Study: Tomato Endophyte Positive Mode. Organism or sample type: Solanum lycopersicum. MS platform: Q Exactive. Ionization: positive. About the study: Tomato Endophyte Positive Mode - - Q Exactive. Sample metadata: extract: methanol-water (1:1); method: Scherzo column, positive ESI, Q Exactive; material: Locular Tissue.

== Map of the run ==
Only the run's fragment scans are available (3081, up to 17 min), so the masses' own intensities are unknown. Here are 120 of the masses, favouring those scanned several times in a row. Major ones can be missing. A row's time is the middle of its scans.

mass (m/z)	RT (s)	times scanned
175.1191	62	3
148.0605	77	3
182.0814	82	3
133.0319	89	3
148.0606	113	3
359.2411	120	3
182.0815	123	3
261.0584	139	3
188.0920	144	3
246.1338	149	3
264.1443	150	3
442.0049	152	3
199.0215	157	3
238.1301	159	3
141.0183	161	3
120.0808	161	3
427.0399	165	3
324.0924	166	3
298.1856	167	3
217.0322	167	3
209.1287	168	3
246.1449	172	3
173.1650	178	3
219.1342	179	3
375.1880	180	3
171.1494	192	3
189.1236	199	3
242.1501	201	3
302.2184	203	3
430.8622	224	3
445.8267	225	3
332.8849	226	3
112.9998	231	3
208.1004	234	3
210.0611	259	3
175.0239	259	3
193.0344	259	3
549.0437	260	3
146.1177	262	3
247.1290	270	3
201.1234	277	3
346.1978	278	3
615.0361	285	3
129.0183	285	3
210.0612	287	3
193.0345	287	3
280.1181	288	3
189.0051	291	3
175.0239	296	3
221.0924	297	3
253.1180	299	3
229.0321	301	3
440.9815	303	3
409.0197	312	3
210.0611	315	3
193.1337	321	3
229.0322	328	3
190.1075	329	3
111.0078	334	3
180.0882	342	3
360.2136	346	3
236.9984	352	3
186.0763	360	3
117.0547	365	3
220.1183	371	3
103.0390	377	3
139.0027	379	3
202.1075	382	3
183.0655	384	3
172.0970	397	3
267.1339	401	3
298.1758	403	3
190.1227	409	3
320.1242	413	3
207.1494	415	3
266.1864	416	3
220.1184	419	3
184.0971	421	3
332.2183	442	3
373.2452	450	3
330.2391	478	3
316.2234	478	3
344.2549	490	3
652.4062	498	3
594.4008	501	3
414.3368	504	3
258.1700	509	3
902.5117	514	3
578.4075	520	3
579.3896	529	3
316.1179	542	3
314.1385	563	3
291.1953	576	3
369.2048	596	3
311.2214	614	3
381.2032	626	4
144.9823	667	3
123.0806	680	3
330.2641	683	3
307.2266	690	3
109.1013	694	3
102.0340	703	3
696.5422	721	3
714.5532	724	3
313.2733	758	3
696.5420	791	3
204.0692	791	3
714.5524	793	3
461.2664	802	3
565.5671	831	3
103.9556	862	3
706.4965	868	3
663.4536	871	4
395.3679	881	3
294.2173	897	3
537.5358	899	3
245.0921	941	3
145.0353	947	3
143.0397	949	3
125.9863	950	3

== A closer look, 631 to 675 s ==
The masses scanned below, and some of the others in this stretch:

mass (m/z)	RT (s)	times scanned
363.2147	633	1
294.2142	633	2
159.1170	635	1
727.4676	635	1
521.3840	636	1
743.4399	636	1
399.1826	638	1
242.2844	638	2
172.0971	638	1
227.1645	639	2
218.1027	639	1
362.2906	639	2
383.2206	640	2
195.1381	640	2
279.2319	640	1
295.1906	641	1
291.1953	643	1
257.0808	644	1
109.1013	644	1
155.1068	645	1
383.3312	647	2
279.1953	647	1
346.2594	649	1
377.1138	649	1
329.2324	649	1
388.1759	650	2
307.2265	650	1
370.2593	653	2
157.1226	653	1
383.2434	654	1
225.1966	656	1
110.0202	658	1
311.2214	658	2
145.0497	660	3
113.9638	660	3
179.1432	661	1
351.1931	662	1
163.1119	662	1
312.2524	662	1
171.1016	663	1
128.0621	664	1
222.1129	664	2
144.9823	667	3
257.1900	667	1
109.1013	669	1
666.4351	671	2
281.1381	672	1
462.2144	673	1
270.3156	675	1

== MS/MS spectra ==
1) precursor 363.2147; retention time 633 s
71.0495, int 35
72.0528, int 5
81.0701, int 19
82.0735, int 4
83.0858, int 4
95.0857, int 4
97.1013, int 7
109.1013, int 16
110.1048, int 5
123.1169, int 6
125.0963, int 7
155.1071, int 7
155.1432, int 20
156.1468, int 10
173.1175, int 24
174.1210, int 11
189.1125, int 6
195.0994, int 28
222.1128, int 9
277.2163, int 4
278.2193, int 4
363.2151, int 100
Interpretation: Best ion formula, uncertain: C19H32NaO5+.
Annotated peaks:
- 71.0495 C4H7O+
- 81.0701 C6H9+
- 83.0858 C6H11+
- 95.0857 C7H11+
- 97.1013 C7H13+
- 109.1013 C8H13+
- 123.1169 C9H15+
- 125.0963 C8H13O+
- 155.1071 C9H15O2+
- 155.1432 C10H19O+
- 173.1175 C9H17O3+
- 189.1125 C9H17O4+
- 195.0994 C9H16NaO3+
- 277.2163 C18H29O2+ (CH3NaO3 lost)
- 363.2151 C19H32NaO5+ (precursor)

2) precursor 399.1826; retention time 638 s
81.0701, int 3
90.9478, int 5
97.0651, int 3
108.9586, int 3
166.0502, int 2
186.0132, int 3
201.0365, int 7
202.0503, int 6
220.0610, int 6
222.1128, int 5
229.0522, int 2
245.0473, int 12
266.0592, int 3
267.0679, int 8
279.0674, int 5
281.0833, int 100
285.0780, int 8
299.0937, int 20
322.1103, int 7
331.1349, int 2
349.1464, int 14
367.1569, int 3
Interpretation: Likely iron adduct ion: FeC16H38NO4Cl+.

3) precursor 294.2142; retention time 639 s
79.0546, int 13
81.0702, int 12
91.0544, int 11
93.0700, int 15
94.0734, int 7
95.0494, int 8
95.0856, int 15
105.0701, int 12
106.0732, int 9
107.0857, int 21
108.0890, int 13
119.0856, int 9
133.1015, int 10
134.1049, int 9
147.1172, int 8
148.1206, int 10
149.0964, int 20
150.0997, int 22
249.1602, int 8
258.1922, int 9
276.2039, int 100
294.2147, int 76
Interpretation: Ion formula C18H29O3+; adduct and structure open. What was isolated is the M+1 isotope of that ion.

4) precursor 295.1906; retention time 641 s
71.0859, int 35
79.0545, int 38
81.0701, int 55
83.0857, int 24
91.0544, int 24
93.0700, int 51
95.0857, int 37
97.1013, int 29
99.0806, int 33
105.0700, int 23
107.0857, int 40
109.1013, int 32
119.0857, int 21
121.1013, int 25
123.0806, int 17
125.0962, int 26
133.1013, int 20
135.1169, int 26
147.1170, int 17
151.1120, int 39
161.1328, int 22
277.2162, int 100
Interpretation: Best ion formula, uncertain: C17H27O4+.
Annotated peaks:
- 71.0859 C5H11+
- 79.0545 C6H7+
- 81.0701 C6H9+
- 83.0857 C6H11+
- 91.0544 C7H7+
- 93.0700 C7H9+
- 95.0857 C7H11+
- 97.1013 C7H13+
- 99.0806 C6H11O+
- 105.0700 C8H9+
- 107.0857 C8H11+
- 109.1013 C8H13+
- 119.0857 C9H11+
- 121.1013 C9H13+
- 123.0806 C8H11O+
- 125.0962 C8H13O+
- 133.1013 C10H13+
- 135.1169 C10H15+
- 147.1170 C11H15+
- 151.1120 C10H15O+
- 161.1328 C12H17+

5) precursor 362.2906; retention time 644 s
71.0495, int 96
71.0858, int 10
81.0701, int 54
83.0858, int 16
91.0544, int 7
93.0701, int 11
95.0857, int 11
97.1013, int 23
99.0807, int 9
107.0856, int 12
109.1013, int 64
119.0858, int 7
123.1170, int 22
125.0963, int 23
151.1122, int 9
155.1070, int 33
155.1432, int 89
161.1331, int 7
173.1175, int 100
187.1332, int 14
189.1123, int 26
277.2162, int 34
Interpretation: A weak lead: FA 19:1;O3, C19H36O5, [M+NH4]+.
Annotated peaks:
- 71.0495 C4H7O+
- 71.0858 C5H11+
- 81.0701 C6H9+
- 83.0858 C6H11+
- 91.0544 C7H7+
- 93.0701 C7H9+
- 95.0857 C7H11+
- 97.1013 C7H13+
- 99.0807 C6H11O+
- 107.0856 C8H11+
- 109.1013 C8H13+
- 119.0858 C9H11+
- 123.1170 C9H15+
- 125.0963 C8H13O+
- 151.1122 C10H15O+
- 155.1070 C9H15O2+
- 155.1432 C10H19O+
- 161.1331 C12H17+
- 173.1175 C9H17O3+
- 187.1332 C10H19O3+
- 189.1123 C9H17O4+
- 277.2162 C18H29O2+

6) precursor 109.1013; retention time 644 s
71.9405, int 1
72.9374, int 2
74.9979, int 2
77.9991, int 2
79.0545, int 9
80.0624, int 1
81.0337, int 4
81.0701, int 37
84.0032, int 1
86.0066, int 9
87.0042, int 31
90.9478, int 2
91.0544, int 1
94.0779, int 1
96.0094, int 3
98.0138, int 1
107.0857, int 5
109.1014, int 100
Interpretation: Ion formula C8H13+; adduct and structure open.

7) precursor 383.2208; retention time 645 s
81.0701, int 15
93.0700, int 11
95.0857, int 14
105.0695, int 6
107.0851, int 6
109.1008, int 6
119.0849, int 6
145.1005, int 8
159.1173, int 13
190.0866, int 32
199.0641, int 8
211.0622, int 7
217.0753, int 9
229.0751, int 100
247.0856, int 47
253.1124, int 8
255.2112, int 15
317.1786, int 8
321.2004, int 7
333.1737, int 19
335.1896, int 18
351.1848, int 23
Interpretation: Comes out with scan 5, and the two masses fit one molecule, C19H36O5, as [M+NH4]+ there and [M+K]+ here. Going by this scan only: Ion formula C24H31O4+; adduct and structure open. This scan alone may not settle the call. Some main peaks are unassigned, so the spectrum may be mixed.

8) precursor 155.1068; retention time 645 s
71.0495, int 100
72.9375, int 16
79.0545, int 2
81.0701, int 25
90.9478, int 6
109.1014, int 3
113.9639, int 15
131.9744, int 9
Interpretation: C9H15O2+; most likely C9H14O2 as [M+H]+. No structure assigned. This scan alone may not settle the call.
Annotated peaks:
- 71.0495 C4H7O+ (C5H8O lost)
- 81.0701 C6H9+ (C3H6O2 lost)

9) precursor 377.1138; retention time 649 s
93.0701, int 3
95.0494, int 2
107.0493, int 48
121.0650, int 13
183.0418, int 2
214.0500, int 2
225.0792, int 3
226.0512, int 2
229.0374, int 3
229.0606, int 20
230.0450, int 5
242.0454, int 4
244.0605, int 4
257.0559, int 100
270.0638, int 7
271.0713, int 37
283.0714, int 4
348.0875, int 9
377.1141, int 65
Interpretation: C21H17N2O5+; most likely C21H16N2O5 as [M+H]+. No structure assigned.
Annotated peaks:
- 107.0493 C7H7O+
- 121.0650 C8H9O+
- 229.0606 C12H9N2O3+
- 230.0450 C12H8NO4+
- 244.0605 C13H10NO4+
- 257.0559 C13H9N2O4+
- 271.0713 C14H11N2O4+
- 283.0714 C15H11N2O4+ (C6H6O lost)
- 348.0875 C20H14NO5+ (CH3N lost)
- 377.1141 C21H17N2O5+ (precursor)

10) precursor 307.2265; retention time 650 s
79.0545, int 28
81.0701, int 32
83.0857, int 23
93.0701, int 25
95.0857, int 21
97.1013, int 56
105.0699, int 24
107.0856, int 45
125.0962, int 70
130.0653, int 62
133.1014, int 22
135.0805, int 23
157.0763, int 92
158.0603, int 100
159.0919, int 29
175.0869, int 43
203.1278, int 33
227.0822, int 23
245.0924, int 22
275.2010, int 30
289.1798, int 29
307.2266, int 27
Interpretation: Ion formula C19H31O3+; adduct and structure open.
Annotated peaks:
- 79.0545 C6H7+
- 81.0701 C6H9+
- 83.0857 C6H11+
- 93.0701 C7H9+
- 95.0857 C7H11+
- 97.1013 C7H13+
- 105.0699 C8H9+
- 107.0856 C8H11+
- 125.0962 C8H13O+
- 133.1014 C10H13+
- 135.0805 C9H11O+
- 275.2010 C18H27O2+ (CH4O lost)
- 307.2266 C19H31O3+ (precursor)

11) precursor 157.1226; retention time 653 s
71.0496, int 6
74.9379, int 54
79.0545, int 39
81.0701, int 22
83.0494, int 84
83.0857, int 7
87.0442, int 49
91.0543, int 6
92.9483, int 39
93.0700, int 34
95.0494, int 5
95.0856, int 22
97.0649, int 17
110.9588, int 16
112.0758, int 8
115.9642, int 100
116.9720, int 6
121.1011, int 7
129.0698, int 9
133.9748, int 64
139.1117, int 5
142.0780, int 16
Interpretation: C9H17O2+; most likely C9H16O2 as [M+H]+. No structure assigned.

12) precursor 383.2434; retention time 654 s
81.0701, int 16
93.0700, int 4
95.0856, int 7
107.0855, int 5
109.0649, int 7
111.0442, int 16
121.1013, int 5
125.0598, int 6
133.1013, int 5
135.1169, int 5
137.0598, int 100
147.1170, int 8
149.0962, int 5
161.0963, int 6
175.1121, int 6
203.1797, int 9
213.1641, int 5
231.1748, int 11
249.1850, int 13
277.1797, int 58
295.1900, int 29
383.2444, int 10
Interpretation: C21H35O6+; most likely C21H34O6 as [M+H]+. No structure assigned.
Annotated peaks:
- 81.0701 C6H9+
- 93.0700 C7H9+
- 95.0856 C7H11+
- 107.0855 C8H11+
- 109.0649 C7H9O+
- 111.0442 C6H7O2+
- 121.1013 C9H13+
- 125.0598 C7H9O2+
- 133.1013 C10H13+
- 135.1169 C10H15+
- 137.0598 C8H9O2+
- 147.1170 C11H15+
- 149.0962 C10H13O+
- 161.0963 C11H13O+
- 175.1121 C12H15O+
- 203.1797 C15H23+
- 231.1748 C16H23O+
- 249.1850 C16H25O2+
- 277.1797 C17H25O3+
- 295.1900 C17H27O4+ (C4H8O2 lost)
- 383.2444 C21H35O6+ (precursor)

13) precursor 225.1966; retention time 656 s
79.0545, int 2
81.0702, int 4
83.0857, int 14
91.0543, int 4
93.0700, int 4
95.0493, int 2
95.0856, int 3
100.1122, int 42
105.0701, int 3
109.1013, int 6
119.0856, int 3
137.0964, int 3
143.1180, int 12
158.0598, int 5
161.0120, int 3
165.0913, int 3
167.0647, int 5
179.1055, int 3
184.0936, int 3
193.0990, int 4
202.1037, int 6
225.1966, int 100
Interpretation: Likely Dicyclohexylurea, O=C(NC1CCCCC1)NC1CCCCC1 (C13H24N2O, [M+H]+). This scan alone may not settle the call.
Annotated peaks:
- 79.0545 C6H7+
- 81.0702 C6H9+
- 83.0857 C6H11+ (piece *C1CCCCC1)
- 91.0543 C7H7+
- 93.0700 C7H9+
- 95.0493 C6H7O+
- 95.0856 C7H11+
- 100.1122 C6H14N+ (piece *NC1CCCCC1)
- 105.0701 C8H9+
- 109.1013 C8H13+
- 119.0856 C9H11+
- 137.0964 C9H13O+ (C4H12N2 lost)
- 143.1180 C7H15N2O+ (piece *NC(=O)NC1CCCCC1)
- 225.1966 C13H25N2O+ (precursor)
Candidates for C13H24N2O [M+H]+, with the chance of each:
- Dicyclohexylurea, O=C(NC1CCCCC1)NC1CCCCC1, p=0.74
- other, p=0.26

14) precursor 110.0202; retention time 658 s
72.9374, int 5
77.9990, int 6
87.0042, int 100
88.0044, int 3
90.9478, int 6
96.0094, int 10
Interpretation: Likely inorganic or metal-containing ion.

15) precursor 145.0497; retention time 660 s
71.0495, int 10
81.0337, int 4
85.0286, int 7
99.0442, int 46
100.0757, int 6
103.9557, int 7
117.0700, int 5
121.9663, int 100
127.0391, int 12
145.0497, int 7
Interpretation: Ion formula C6H9O4+; adduct and structure open. Some main peaks are unassigned, so the spectrum may be mixed.

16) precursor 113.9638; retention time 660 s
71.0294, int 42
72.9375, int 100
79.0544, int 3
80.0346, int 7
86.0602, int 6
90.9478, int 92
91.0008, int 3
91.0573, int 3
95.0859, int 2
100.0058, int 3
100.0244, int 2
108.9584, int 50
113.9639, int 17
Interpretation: Likely iron adduct ion: FeC2H4NO+.

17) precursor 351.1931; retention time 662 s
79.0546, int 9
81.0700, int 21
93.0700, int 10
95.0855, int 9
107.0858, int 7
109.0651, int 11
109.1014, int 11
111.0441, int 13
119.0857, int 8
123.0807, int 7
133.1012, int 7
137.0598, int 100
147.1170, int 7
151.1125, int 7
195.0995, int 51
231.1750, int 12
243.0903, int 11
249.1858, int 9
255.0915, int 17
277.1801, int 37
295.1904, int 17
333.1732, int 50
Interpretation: Small ions: 151.1125 C10H15O+, 147.1170 C11H15+, 133.1012 C10H13+, 123.0807 C8H11O+, 119.0857 C9H11+, 111.0441 C6H7O2+, 109.1014 C8H13+, 109.0651 C7H9O+, 107.0858 C8H11+, 95.0855 C7H11+, 93.0700 C7H9+, 81.0700 C6H9+, 79.0546 C6H7+. Formula: undetermined. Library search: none.

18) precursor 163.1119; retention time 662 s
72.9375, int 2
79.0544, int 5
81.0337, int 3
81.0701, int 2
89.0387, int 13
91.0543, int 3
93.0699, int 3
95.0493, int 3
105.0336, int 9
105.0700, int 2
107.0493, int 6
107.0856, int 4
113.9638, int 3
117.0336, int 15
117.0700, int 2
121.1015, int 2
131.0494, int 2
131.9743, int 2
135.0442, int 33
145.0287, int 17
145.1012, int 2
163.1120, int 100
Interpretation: Ion formula C11H15O+; adduct and structure open.

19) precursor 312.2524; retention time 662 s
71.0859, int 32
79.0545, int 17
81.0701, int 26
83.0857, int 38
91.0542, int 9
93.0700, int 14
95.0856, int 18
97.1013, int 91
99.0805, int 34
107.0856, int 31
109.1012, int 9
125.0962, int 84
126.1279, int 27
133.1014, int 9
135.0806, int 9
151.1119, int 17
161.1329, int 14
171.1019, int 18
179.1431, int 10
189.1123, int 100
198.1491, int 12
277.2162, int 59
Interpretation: Mass differences fit H2O + NH3 to 277.2162. Small ions: 171.1019 C9H15O3+, 151.1119 C10H15O+, 126.1279 C8H16N+, 125.0962 C8H13O+, 109.1012 C8H13+, 107.0856 C8H11+, 99.0805 C6H11O+, 97.1013 C7H13+, 95.0856 C7H11+, 93.0700 C7H9+, 91.0542 C7H7+, 83.0857 C6H11+, 81.0701 C6H9+, 79.0545 C6H7+, 71.0859 C5H11+. Formula: undetermined. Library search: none.

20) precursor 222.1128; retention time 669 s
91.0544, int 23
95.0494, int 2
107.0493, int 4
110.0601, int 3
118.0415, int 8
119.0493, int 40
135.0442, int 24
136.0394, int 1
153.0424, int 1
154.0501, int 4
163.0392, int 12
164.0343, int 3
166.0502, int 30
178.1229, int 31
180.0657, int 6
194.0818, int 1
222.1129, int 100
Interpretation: C12H16NO3+; most likely C12H15NO3 as [M+H]+. No structure assigned.
Annotated peaks:
- 91.0544 C7H7+
- 95.0494 C6H7O+
- 107.0493 C7H7O+
- 110.0601 C6H8NO+
- 118.0415 C8H6O+•
- 119.0493 C8H7O+
- 135.0442 C8H7O2+ (C4H9NO lost)
- 154.0501 C7H8NO3+ (C5H8 lost)
- 163.0392 C9H7O3+ (C3H9N lost)
- 164.0343 C8H6NO3+ (C4H10 lost)
- 166.0502 C8H8NO3+ (C4H8 lost)
- 178.1229 C11H16NO+ (CO2 lost)
- 180.0657 C9H10NO3+ (C3H6 lost)
- 222.1129 C12H16NO3+ (precursor)

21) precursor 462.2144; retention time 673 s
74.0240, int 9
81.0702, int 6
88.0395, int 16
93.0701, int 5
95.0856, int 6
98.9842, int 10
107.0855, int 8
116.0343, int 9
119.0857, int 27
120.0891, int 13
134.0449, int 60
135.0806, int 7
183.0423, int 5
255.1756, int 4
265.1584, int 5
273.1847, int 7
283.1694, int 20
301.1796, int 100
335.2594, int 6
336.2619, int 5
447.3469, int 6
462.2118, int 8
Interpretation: Small ions: 135.0806 C9H11O+, 119.0857 C9H11+, 116.0343 C4H6NO3+, 107.0855 C8H11+, 95.0856 C7H11+, 93.0701 C7H9+, 88.0395 C3H6NO2+, 81.0702 C6H9+, 74.0240 C2H4NO2+. Formula: undetermined. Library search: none.

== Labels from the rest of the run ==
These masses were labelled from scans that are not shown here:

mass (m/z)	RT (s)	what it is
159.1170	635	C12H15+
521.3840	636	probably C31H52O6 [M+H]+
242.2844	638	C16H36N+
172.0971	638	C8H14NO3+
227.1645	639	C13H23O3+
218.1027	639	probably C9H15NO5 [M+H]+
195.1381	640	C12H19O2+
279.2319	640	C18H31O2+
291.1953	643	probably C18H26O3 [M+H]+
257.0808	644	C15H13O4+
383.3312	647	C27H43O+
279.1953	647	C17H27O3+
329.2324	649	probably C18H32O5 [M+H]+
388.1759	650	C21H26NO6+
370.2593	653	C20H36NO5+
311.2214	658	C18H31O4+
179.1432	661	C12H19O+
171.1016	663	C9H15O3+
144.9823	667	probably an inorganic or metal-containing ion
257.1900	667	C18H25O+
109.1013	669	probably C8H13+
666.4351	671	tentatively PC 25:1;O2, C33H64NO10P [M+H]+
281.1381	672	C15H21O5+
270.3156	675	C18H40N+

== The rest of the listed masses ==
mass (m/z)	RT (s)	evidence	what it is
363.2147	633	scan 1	tentatively C19H32NaO5+
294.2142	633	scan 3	perhaps an isotope peak of C18H29O3+
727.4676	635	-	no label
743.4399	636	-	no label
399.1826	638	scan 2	probably an iron adduct ion
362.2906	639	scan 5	tentatively FA 19:1;O3, C19H36O5 [M+NH4]+
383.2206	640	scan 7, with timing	probably C24H31O4+ (the spectrum may be mixed), though it may just be [M+K]+ of the molecule that gives 362.2906 (tentatively FA 19:1;O3)
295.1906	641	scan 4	tentatively C17H27O4+
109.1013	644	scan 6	probably C8H13+
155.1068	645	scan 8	probably C9H14O2 [M+H]+
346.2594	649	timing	probably [M+NH4]+ of the molecule that gives 329.2324 (C18H32O5)
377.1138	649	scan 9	probably C21H16N2O5 [M+H]+
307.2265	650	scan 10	C19H31O3+
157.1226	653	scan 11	probably C9H16O2 [M+H]+
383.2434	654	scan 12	probably C21H34O6 [M+H]+
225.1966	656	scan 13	likely Dicyclohexylurea, C13H24N2O [M+H]+, usually a lab contaminant
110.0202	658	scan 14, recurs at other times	probably an inorganic or metal-containing ion (perhaps background, or a peak's tail)
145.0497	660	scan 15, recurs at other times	probably C6H9O4+ (the spectrum may be mixed) (perhaps background, or a peak's tail)
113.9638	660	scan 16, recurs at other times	probably an iron adduct ion (perhaps background, or a peak's tail)
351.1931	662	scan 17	no label
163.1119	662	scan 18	probably C11H15O+
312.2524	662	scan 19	no label
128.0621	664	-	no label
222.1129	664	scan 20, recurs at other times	probably C12H15NO3 [M+H]+ (perhaps background, or a peak's tail)
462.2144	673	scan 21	no label

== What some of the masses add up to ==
- At 649 s, 2 masses probably come from one molecule, C18H32O5: 329.2324 [M+H]+ and 346.2594 [M+NH4]+.